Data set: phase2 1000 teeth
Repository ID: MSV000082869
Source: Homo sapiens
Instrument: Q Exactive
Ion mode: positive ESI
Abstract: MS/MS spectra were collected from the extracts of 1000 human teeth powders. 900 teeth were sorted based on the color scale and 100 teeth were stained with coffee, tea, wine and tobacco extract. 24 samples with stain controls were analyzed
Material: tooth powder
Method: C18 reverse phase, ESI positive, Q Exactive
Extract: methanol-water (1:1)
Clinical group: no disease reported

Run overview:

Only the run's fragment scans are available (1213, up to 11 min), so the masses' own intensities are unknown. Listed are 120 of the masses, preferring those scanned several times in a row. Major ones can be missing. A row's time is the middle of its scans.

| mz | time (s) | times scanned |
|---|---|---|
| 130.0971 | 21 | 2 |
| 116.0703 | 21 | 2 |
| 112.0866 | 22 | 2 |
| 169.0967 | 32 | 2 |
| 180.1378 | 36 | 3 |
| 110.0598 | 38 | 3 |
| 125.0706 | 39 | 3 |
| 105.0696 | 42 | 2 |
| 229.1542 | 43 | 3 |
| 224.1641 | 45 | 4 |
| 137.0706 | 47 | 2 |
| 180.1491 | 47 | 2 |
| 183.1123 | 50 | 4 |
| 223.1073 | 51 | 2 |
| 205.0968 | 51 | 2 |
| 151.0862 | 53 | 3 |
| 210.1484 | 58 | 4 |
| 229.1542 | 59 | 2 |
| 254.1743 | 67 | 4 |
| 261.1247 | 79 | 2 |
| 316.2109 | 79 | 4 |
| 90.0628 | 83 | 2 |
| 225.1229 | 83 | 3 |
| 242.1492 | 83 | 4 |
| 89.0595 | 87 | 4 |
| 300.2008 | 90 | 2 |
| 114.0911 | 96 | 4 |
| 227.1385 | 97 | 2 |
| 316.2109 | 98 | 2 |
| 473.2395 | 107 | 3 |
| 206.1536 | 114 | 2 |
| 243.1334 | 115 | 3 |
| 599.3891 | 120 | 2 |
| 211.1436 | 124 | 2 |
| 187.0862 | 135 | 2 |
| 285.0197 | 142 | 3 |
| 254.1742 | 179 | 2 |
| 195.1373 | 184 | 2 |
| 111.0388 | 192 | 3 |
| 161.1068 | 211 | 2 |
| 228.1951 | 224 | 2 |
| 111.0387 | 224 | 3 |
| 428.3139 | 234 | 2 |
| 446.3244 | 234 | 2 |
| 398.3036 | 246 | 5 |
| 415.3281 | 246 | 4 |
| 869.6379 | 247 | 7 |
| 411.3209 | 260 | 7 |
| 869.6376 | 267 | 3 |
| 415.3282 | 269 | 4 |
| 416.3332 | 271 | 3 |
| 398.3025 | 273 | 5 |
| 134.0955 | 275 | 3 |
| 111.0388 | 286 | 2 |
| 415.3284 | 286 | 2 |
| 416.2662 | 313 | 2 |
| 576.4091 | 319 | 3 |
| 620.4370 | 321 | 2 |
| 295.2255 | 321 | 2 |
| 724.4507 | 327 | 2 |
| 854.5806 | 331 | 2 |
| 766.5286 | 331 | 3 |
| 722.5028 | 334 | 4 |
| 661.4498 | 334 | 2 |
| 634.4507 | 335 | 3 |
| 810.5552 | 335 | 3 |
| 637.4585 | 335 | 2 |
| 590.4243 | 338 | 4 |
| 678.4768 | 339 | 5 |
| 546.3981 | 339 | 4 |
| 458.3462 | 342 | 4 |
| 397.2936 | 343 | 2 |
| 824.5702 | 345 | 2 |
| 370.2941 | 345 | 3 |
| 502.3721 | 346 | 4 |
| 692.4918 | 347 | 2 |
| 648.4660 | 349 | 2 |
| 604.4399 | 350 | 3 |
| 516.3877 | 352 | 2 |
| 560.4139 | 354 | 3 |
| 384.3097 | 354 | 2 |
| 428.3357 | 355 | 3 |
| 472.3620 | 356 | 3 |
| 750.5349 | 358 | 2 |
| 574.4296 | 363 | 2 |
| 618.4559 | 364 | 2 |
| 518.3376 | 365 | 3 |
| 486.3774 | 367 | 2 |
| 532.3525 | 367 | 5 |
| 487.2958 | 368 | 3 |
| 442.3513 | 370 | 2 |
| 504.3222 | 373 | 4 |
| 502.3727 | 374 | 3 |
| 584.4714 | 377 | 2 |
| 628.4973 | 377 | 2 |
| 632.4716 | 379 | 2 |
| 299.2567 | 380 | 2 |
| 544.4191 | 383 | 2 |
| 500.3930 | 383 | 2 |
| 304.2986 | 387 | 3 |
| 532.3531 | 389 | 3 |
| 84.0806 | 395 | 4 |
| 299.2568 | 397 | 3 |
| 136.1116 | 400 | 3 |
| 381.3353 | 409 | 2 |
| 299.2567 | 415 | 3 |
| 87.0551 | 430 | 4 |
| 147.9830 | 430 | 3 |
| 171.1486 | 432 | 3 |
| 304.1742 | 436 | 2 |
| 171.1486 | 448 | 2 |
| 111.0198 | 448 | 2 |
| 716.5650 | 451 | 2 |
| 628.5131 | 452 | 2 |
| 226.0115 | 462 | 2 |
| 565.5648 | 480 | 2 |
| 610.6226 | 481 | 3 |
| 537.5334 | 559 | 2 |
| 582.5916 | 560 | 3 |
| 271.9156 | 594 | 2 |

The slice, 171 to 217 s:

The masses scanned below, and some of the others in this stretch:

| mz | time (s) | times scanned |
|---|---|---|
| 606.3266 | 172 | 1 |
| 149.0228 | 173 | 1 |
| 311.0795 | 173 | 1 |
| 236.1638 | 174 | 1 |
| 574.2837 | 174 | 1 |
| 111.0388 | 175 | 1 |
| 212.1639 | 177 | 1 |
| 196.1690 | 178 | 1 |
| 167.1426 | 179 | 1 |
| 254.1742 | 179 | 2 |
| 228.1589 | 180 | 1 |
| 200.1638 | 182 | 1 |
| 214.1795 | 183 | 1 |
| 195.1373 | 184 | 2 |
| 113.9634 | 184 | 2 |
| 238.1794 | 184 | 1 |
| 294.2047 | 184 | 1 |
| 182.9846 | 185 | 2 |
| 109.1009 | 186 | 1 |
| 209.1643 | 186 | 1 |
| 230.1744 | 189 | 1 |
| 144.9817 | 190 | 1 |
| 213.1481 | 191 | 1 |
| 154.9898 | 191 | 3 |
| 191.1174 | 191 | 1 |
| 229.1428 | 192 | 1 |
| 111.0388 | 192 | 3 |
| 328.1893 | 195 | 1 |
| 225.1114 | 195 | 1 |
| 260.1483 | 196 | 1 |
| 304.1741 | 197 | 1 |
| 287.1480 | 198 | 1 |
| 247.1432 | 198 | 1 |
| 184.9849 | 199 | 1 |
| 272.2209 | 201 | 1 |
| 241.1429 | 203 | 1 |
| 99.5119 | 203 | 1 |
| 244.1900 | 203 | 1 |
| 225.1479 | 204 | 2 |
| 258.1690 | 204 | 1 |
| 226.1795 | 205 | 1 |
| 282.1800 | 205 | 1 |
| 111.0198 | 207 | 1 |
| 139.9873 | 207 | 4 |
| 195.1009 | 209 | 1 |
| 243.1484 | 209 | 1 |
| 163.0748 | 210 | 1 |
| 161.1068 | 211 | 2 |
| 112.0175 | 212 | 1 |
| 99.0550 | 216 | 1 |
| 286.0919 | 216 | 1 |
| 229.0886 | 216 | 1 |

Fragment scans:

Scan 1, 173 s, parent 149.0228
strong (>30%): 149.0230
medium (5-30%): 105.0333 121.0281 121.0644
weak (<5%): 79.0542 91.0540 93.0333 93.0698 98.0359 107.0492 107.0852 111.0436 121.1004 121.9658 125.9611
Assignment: Composition C8H5O3+; not identified further. This scan alone may not settle the call.
Annotated peaks: 149.0230: precursor | 121.0281: C7H5O2+ loss of CO | 105.0333: C7H5O+ loss of CO2 | 93.0333: C6H5O+ loss of C2O2

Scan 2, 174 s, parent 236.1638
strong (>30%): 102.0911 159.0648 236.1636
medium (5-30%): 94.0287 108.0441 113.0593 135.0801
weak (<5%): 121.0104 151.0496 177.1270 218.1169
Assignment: Likely formula C14H21NO2 ([M+H]+, ion C14H22NO2+).
Annotated peaks: 236.1636: precursor | 177.1270: C12H17O+ loss of C2H5NO | 135.0801: C9H11O+ | 113.0593: C6H9O2+ | 108.0441: C6H6NO+ | 102.0911: C5H12NO+ | 94.0287: C5H4NO+

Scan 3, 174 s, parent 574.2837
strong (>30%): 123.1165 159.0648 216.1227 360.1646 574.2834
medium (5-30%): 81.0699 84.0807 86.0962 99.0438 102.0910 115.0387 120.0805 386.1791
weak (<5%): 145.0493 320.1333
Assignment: Best ion formula, uncertain: C27H44NO12+.
Annotated peaks: 574.2834: precursor | 386.1791: C18H28NO8+ | 360.1646: C16H26NO8+ | 320.1333: C13H22NO8+ | 216.1227: C10H18NO4+ | 159.0648: C7H11O4+ | 145.0493: C6H9O4+ | 123.1165: C9H15+ | 120.0805: C8H10N+ | 115.0387: C5H7O3+ | 102.0910: C5H12NO+ | 99.0438: C5H7O2+ | 86.0962: C5H12N+ | 84.0807: C5H10N+ | 81.0699: C6H9+

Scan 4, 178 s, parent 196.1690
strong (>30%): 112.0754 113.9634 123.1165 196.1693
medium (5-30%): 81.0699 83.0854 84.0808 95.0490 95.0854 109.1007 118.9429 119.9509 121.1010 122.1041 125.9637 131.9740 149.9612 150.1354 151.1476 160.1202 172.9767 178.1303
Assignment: Best ion formula, uncertain: C12H22NO+.
Annotated peaks: 196.1693: precursor | 151.1476: C11H19+ loss of CH3NO | 123.1165: C9H15+ loss of C3H7NO | 121.1010: C9H13+ loss of C3H9NO | 112.0754: C6H10NO+ loss of C6H12 | 109.1007: C8H13+ loss of C4H9NO | 95.0854: C7H11+ | 95.0490: C6H7O+ | 84.0808: C5H10N+ | 83.0854: C6H11+ | 81.0699: C6H9+

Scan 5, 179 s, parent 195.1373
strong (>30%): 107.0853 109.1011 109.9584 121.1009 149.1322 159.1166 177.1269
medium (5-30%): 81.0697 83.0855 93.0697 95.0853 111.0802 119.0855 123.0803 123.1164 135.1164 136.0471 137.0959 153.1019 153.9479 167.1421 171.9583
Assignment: Composition C12H19O2+; not identified further.
Annotated peaks: 177.1269: C12H17O+ loss of H2O | 167.1421: C11H19O+ loss of CO | 159.1166: C12H15+ loss of 2 H2O | 149.1322: C11H17+ loss of CH2O2 | 137.0959: C9H13O+ loss of C3H6O | 135.1164: C10H15+ loss of C2H4O2 | 123.1164: C9H15+ loss of C3H4O2 | 123.0803: C8H11O+ loss of C4H8O | 121.1009: C9H13+ loss of C3H6O2 | 119.0855: C9H11+ loss of C3H8O2 | 111.0802: C7H11O+ loss of C5H8O | 109.1011: C8H13+ loss of C4H6O2 | 107.0853: C8H11+ loss of C4H8O2 | 95.0853: C7H11+ | 93.0697: C7H9+ | 83.0855: C6H11+ | 81.0697: C6H9+

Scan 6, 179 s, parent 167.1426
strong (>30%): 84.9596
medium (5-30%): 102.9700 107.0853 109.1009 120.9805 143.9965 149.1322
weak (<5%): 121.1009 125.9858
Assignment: Composition C11H19O+; not identified further. Much of the strong signal is not assigned to this ion.

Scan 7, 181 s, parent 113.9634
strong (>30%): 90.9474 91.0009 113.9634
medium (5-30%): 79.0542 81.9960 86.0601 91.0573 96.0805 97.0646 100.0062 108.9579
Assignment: Unknown.

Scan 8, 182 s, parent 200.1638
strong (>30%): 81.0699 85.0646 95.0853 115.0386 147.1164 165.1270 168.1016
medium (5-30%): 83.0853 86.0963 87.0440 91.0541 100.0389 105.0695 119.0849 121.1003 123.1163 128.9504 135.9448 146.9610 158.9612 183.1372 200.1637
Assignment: Composition C11H22NO2+; not identified further.
Annotated peaks: 200.1637: precursor | 183.1372: C11H19O2+ loss of NH3 | 165.1270: C11H17O+ loss of H2O + NH3 | 147.1164: C11H15+ loss of 2 H2O + NH3 | 123.1163: C9H15+ loss of C2H7NO2 | 121.1003: C9H13+ | 119.0849: C9H11+ | 105.0695: C8H9+ | 100.0389: C4H6NO2+ | 95.0853: C7H11+ | 91.0541: C7H7+ | 87.0440: C4H7O2+ | 86.0963: C5H12N+ | 85.0646: C5H9O+ | 83.0853: C6H11+ | 81.0699: C6H9+

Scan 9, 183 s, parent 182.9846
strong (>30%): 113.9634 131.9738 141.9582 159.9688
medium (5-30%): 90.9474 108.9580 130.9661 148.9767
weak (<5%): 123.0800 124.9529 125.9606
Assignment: Reads as inorganic or metal-containing ion.

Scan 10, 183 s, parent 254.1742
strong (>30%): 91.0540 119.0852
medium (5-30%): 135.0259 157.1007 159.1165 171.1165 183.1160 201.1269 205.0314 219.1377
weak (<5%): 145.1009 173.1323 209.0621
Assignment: Likely formula C14H20O3 ([M+NH4]+, ion C14H24NO3+).
Annotated peaks: 219.1377: C14H19O2+ loss of H2O + NH3 | 201.1269: C14H17O+ loss of 2 H2O + NH3 | 183.1160: C14H15+ | 173.1323: C13H17+ | 171.1165: C13H15+ | 159.1165: C12H15+ | 157.1007: C12H13+ | 145.1009: C11H13+ | 119.0852: C9H11+ | 91.0540: C7H7+

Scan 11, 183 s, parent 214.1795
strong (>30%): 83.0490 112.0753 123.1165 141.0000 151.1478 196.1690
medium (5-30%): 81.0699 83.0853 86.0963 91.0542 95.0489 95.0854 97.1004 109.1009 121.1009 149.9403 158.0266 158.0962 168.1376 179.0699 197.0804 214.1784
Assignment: Composition C12H24NO2+; not identified further.
Annotated peaks: 214.1784: precursor | 196.1690: C12H22NO+ loss of H2O | 168.1376: C10H18NO+ loss of C2H6O | 151.1478: C11H19+ loss of CH5NO2 | 123.1165: C9H15+ loss of C3H9NO2 | 121.1009: C9H13+ | 112.0753: C6H10NO+ | 109.1009: C8H13+ | 97.1004: C7H13+ | 95.0854: C7H11+ | 95.0489: C6H7O+ | 91.0542: C7H7+ | 86.0963: C5H12N+ | 83.0853: C6H11+ | 83.0490: C5H7O+ | 81.0699: C6H9+

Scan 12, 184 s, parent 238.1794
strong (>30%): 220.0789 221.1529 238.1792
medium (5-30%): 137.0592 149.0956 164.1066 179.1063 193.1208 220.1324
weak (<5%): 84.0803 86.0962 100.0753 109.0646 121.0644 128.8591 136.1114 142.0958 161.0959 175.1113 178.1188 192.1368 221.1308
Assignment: Best ion formula, uncertain: C14H24NO2+.
Ranked candidates for C14H23NO2 [M+H]+: 2,5-Dimethoxy-4-propylamphetamine, CCCc1cc(OC)c(CC(C)N)cc1OC, p=0.17 | 1-(3-methoxy-4-propoxyphenyl)-2-methylpropan-1-amine, CCCOc1ccc(C(N)C(C)C)cc1OC, p=0.03 | not listed, p=0.80
Annotated peaks: 238.1792: precursor | 221.1529: C14H21O2+ loss of NH3 | 192.1368: C12H18NO+ loss of C2H6O | 179.1063: C11H15O2+ loss of C3H9N | 164.1066: C10H14NO+ loss of C4H10O | 149.0956: C10H13O+ loss of C4H11NO | 137.0592: C8H9O2+ | 109.0646: C7H9O+ | 100.0753: C5H10NO+ | 86.0962: C5H12N+ | 84.0803: C5H10N+

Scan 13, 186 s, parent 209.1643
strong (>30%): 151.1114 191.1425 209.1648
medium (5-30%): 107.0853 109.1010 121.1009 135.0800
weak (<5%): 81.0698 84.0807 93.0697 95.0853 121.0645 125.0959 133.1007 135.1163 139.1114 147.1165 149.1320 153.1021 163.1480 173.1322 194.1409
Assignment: Likely formula C12H20N2O ([M+H]+, ion C12H21N2O+).
Annotated peaks: 209.1648: precursor | 153.1021: C8H13N2O+ loss of C4H8 | 151.1114: C10H15O+ loss of C2H6N2 | 149.1320: C11H17+ loss of CH4N2O | 147.1165: C11H15+ loss of CH6N2O | 139.1114: C9H15O+ loss of C3H6N2 | 135.1163: C10H15+ loss of C2H6N2O | 135.0800: C9H11O+ loss of C3H10N2 | 133.1007: C10H13+ loss of C2H8N2O | 125.0959: C8H13O+ loss of C4H8N2 | 121.1009: C9H13+ loss of C3H8N2O | 121.0645: C8H9O+ loss of C4H12N2 | 109.1010: C8H13+ | 107.0853: C8H11+ | 95.0853: C7H11+ | 93.0697: C7H9+ | 84.0807: C5H10N+ | 81.0698: C6H9+

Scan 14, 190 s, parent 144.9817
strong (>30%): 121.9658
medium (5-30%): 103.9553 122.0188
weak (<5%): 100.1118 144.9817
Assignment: Reads as inorganic or metal-containing ion.

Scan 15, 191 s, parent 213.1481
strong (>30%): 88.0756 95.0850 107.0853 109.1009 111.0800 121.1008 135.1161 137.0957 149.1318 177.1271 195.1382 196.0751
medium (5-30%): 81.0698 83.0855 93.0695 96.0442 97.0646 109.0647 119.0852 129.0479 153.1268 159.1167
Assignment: Losses from the precursor: H2O to 195.1382, 2 H2O to 177.1271, 3 H2O to 159.1167, CH2O2 + H2O to 149.1318. Fragments with one fitting formula: 153.1268 C10H17O+, 149.1318 C11H17+, 137.0957 C9H13O+, 135.1161 C10H15+, 121.1008 C9H13+, 111.0800 C7H11O+, 109.1009 C8H13+, 109.0647 C7H9O+, 107.0853 C8H11+, 97.0646 C6H9O+, 95.0850 C7H11+, 93.0695 C7H9+, 83.0855 C6H11+, 81.0698 C6H9+.

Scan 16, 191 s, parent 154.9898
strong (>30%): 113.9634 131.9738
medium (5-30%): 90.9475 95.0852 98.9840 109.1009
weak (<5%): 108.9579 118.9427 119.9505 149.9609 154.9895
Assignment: Reads as inorganic or metal-containing ion.

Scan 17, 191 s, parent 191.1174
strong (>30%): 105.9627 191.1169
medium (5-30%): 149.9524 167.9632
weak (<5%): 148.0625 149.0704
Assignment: Best ion formula, uncertain: C11H15N2O+. This scan alone may not settle the call.

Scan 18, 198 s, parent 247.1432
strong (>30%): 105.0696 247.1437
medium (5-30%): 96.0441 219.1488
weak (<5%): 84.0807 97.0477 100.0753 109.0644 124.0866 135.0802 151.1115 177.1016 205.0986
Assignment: Composition C14H19N2O2+; not identified further.
Annotated peaks: 247.1437: precursor | 219.1488: C13H19N2O+ loss of CO | 151.1115: C10H15O+ loss of C4H4N2O | 105.0696: C8H9+ | 96.0441: C5H6NO+ | 84.0807: C5H10N+

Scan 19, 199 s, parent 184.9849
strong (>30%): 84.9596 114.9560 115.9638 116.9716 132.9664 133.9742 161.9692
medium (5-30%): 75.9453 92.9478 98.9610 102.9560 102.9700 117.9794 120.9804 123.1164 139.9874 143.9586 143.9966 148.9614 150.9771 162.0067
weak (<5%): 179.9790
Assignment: Reads as inorganic or metal-containing ion.

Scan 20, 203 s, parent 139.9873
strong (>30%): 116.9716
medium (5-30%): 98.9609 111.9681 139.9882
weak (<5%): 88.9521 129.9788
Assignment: Reads as inorganic or metal-containing ion. This scan alone may not settle the call.

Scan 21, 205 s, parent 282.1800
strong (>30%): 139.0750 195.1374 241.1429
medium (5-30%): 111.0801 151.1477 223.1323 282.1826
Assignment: Fragments with one fitting formula: 151.1477 C11H19+, 111.0801 C7H11O+.

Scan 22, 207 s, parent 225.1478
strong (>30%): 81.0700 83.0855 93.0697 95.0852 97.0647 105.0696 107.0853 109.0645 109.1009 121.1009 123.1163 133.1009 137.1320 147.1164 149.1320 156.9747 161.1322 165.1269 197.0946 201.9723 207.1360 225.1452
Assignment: Composition C13H21O3+; not identified further.
Annotated peaks: 165.1269: C11H17O+ loss of C2H4O2 | 161.1322: C12H17+ loss of CH2O2 + H2O | 149.1320: C11H17+ loss of C2H4O3 | 147.1164: C11H15+ loss of C2H6O3 | 137.1320: C10H17+ loss of C3H4O3 | 133.1009: C10H13+ loss of C3H8O3 | 123.1163: C9H15+ | 121.1009: C9H13+ | 109.1009: C8H13+ | 109.0645: C7H9O+ | 107.0853: C8H11+ | 105.0696: C8H9+ | 97.0647: C6H9O+ | 95.0852: C7H11+ | 93.0697: C7H9+ | 83.0855: C6H11+ | 81.0700: C6H9+

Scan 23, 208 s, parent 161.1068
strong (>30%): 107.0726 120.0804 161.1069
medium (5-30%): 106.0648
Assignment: Composition C10H13N2+; not identified further.
Annotated peaks: 161.1069: precursor | 120.0804: C8H10N+ loss of C2H3N | 107.0726: C7H9N+• | 106.0648: C7H8N+ loss of C3H5N

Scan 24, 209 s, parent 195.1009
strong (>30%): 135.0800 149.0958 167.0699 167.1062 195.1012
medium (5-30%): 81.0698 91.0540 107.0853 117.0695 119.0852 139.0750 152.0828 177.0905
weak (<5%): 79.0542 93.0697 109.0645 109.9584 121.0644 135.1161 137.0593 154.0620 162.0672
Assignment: Likely formula C11H14O3 ([M+H]+, ion C11H15O3+).
Annotated peaks: 195.1012: precursor | 177.0905: C11H13O2+ loss of H2O | 167.1062: C10H15O2+ loss of CO | 167.0699: C9H11O3+ loss of C2H4 | 152.0828: C9H12O2+• | 149.0958: C10H13O+ loss of CH2O2 | 139.0750: C8H11O2+ loss of C3H4O | 137.0593: C8H9O2+ loss of C3H6O | 135.0800: C9H11O+ loss of C2H4O2 | 121.0644: C8H9O+ loss of C3H6O2 | 119.0852: C9H11+ loss of C2H4O3 | 117.0695: C9H9+ loss of C2H6O3 | 109.0645: C7H9O+ loss of C4H6O2 | 107.0853: C8H11+ loss of C3H4O3 | 93.0697: C7H9+ | 91.0540: C7H7+ | 81.0698: C6H9+ | 79.0542: C6H7+

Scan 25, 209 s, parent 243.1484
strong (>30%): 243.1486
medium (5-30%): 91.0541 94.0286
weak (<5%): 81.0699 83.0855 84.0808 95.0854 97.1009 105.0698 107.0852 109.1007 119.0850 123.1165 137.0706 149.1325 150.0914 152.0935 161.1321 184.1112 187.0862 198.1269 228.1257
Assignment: Likely formula C15H18N2O ([M+H]+, ion C15H19N2O+).
Ranked candidates for C15H18N2O [M+H]+: CC(C)C=C1N=C(CCc2ccccc2)NC1=O (in silico), p=0.13 | not listed, p=0.87
Annotated peaks: 243.1486: precursor | 228.1257: C14H16N2O+• | 198.1269: C14H16N+ loss of CH3NO | 187.0862: C11H11N2O+ loss of C4H8 | 184.1112: C13H14N+ loss of C2H5NO | 161.1321: C12H17+ loss of C3H2N2O | 152.0935: C8H12N2O+• | 150.0914: C9H12NO+ loss of C6H7N | 149.1325: C11H17+ loss of C4H2N2O | 137.0706: C7H9N2O+ | 123.1165: C9H15+ | 119.0850: C9H11+ | 109.1007: C8H13+ | 107.0852: C8H11+ | 105.0698: C8H9+ | 97.1009: C7H13+ | 95.0854: C7H11+ | 94.0286: C5H4NO+ | 91.0541: C7H7+ | 84.0808: C5H10N+ | 83.0855: C6H11+ | 81.0699: C6H9+

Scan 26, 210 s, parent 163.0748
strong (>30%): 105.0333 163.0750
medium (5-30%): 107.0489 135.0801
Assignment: Composition C10H11O2+; not identified further.
Annotated peaks: 163.0750: precursor | 135.0801: C9H11O+ loss of CO | 107.0489: C7H7O+ loss of C3H4O | 105.0333: C7H5O+ loss of C3H6O

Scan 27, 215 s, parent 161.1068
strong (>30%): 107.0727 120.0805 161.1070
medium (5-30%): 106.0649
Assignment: Composition C10H13N2+; not identified further. Likely class: Organonitrogen compounds.
Annotated peaks: 161.1070: precursor | 120.0805: C8H10N+ loss of C2H3N | 107.0727: C7H9N+• | 106.0649: C7H8N+ loss of C3H5N

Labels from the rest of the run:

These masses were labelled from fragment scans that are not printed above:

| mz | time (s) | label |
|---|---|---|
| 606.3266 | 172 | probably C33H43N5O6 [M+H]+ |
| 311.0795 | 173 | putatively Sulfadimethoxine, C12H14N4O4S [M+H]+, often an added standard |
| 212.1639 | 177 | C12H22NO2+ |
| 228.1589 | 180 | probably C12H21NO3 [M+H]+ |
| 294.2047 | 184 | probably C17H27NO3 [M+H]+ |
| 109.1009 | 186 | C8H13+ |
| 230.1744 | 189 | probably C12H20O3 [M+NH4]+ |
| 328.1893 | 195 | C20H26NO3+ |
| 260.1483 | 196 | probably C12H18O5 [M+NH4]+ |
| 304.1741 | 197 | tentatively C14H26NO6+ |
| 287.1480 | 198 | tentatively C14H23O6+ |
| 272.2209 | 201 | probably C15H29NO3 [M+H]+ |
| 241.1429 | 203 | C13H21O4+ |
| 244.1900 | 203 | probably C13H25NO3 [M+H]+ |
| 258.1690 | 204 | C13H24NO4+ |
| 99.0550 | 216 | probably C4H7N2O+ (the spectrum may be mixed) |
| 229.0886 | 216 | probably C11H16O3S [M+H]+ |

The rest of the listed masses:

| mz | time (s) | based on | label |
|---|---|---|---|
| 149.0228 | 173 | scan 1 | probably C8H5O3+ |
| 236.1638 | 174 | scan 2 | probably C14H21NO2 [M+H]+ |
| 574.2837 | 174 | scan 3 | tentatively C27H44NO12+ |
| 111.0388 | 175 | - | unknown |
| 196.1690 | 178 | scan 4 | tentatively C12H22NO+ |
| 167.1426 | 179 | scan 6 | probably C11H19O+ (the spectrum may be mixed) |
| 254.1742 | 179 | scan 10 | probably C14H20O3 [M+NH4]+ |
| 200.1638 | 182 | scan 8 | C11H22NO2+ |
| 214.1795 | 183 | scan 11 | C12H24NO2+ |
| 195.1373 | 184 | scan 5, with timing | probably [M+H-H2O]+ of the molecule that gives 230.1744 (C12H20O3) |
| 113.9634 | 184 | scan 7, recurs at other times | unknown (perhaps background, or a peak's tail) |
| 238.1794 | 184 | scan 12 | tentatively C14H24NO2+ |
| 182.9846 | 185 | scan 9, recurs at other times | probably an inorganic or metal-containing ion (perhaps background, or a peak's tail) |
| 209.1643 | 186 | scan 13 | probably C12H20N2O [M+H]+ |
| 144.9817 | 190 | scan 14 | probably an inorganic or metal-containing ion |
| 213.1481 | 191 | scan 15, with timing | probably [M+H]+ of the molecule that gives 230.1744 (C12H20O3) |
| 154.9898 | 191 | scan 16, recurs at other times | probably an inorganic or metal-containing ion (perhaps background, or a peak's tail) |
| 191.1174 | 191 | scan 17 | tentatively C11H15N2O+ |
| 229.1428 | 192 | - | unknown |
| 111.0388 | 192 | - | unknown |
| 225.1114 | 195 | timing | probably [M+H-H2O]+ of the molecule that gives 260.1483 (C12H18O5) |
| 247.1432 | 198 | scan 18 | C14H19N2O2+ |
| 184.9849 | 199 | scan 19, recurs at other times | probably an inorganic or metal-containing ion (perhaps background, or a peak's tail) |
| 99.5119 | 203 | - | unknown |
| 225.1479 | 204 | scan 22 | C13H21O3+ |
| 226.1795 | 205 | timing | probably [M+H-H2O]+ of the molecule that gives 244.1900 (C13H25NO3) |
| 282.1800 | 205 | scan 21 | unknown |
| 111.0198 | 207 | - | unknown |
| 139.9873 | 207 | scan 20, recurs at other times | probably an inorganic or metal-containing ion (perhaps background, or a peak's tail) |
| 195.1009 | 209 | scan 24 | probably C11H14O3 [M+H]+ |
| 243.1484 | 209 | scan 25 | probably C15H18N2O [M+H]+ |
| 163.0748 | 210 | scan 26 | C10H11O2+ |
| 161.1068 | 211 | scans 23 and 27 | C10H13N2+ |
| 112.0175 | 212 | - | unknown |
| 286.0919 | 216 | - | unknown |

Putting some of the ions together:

- At 189 s, 3 masses probably come from one molecule, C12H20O3: 230.1744 [M+NH4]+, 213.1481 [M+H]+ and 195.1373 [M+H-H2O]+.
- At 196 s, 2 masses probably come from one molecule, C12H18O5: 260.1483 [M+NH4]+ and 225.1114 [M+H-H2O]+.
- At 203 s, 2 masses probably come from one molecule, C13H25NO3: 244.1900 [M+H]+ and 226.1795 [M+H-H2O]+.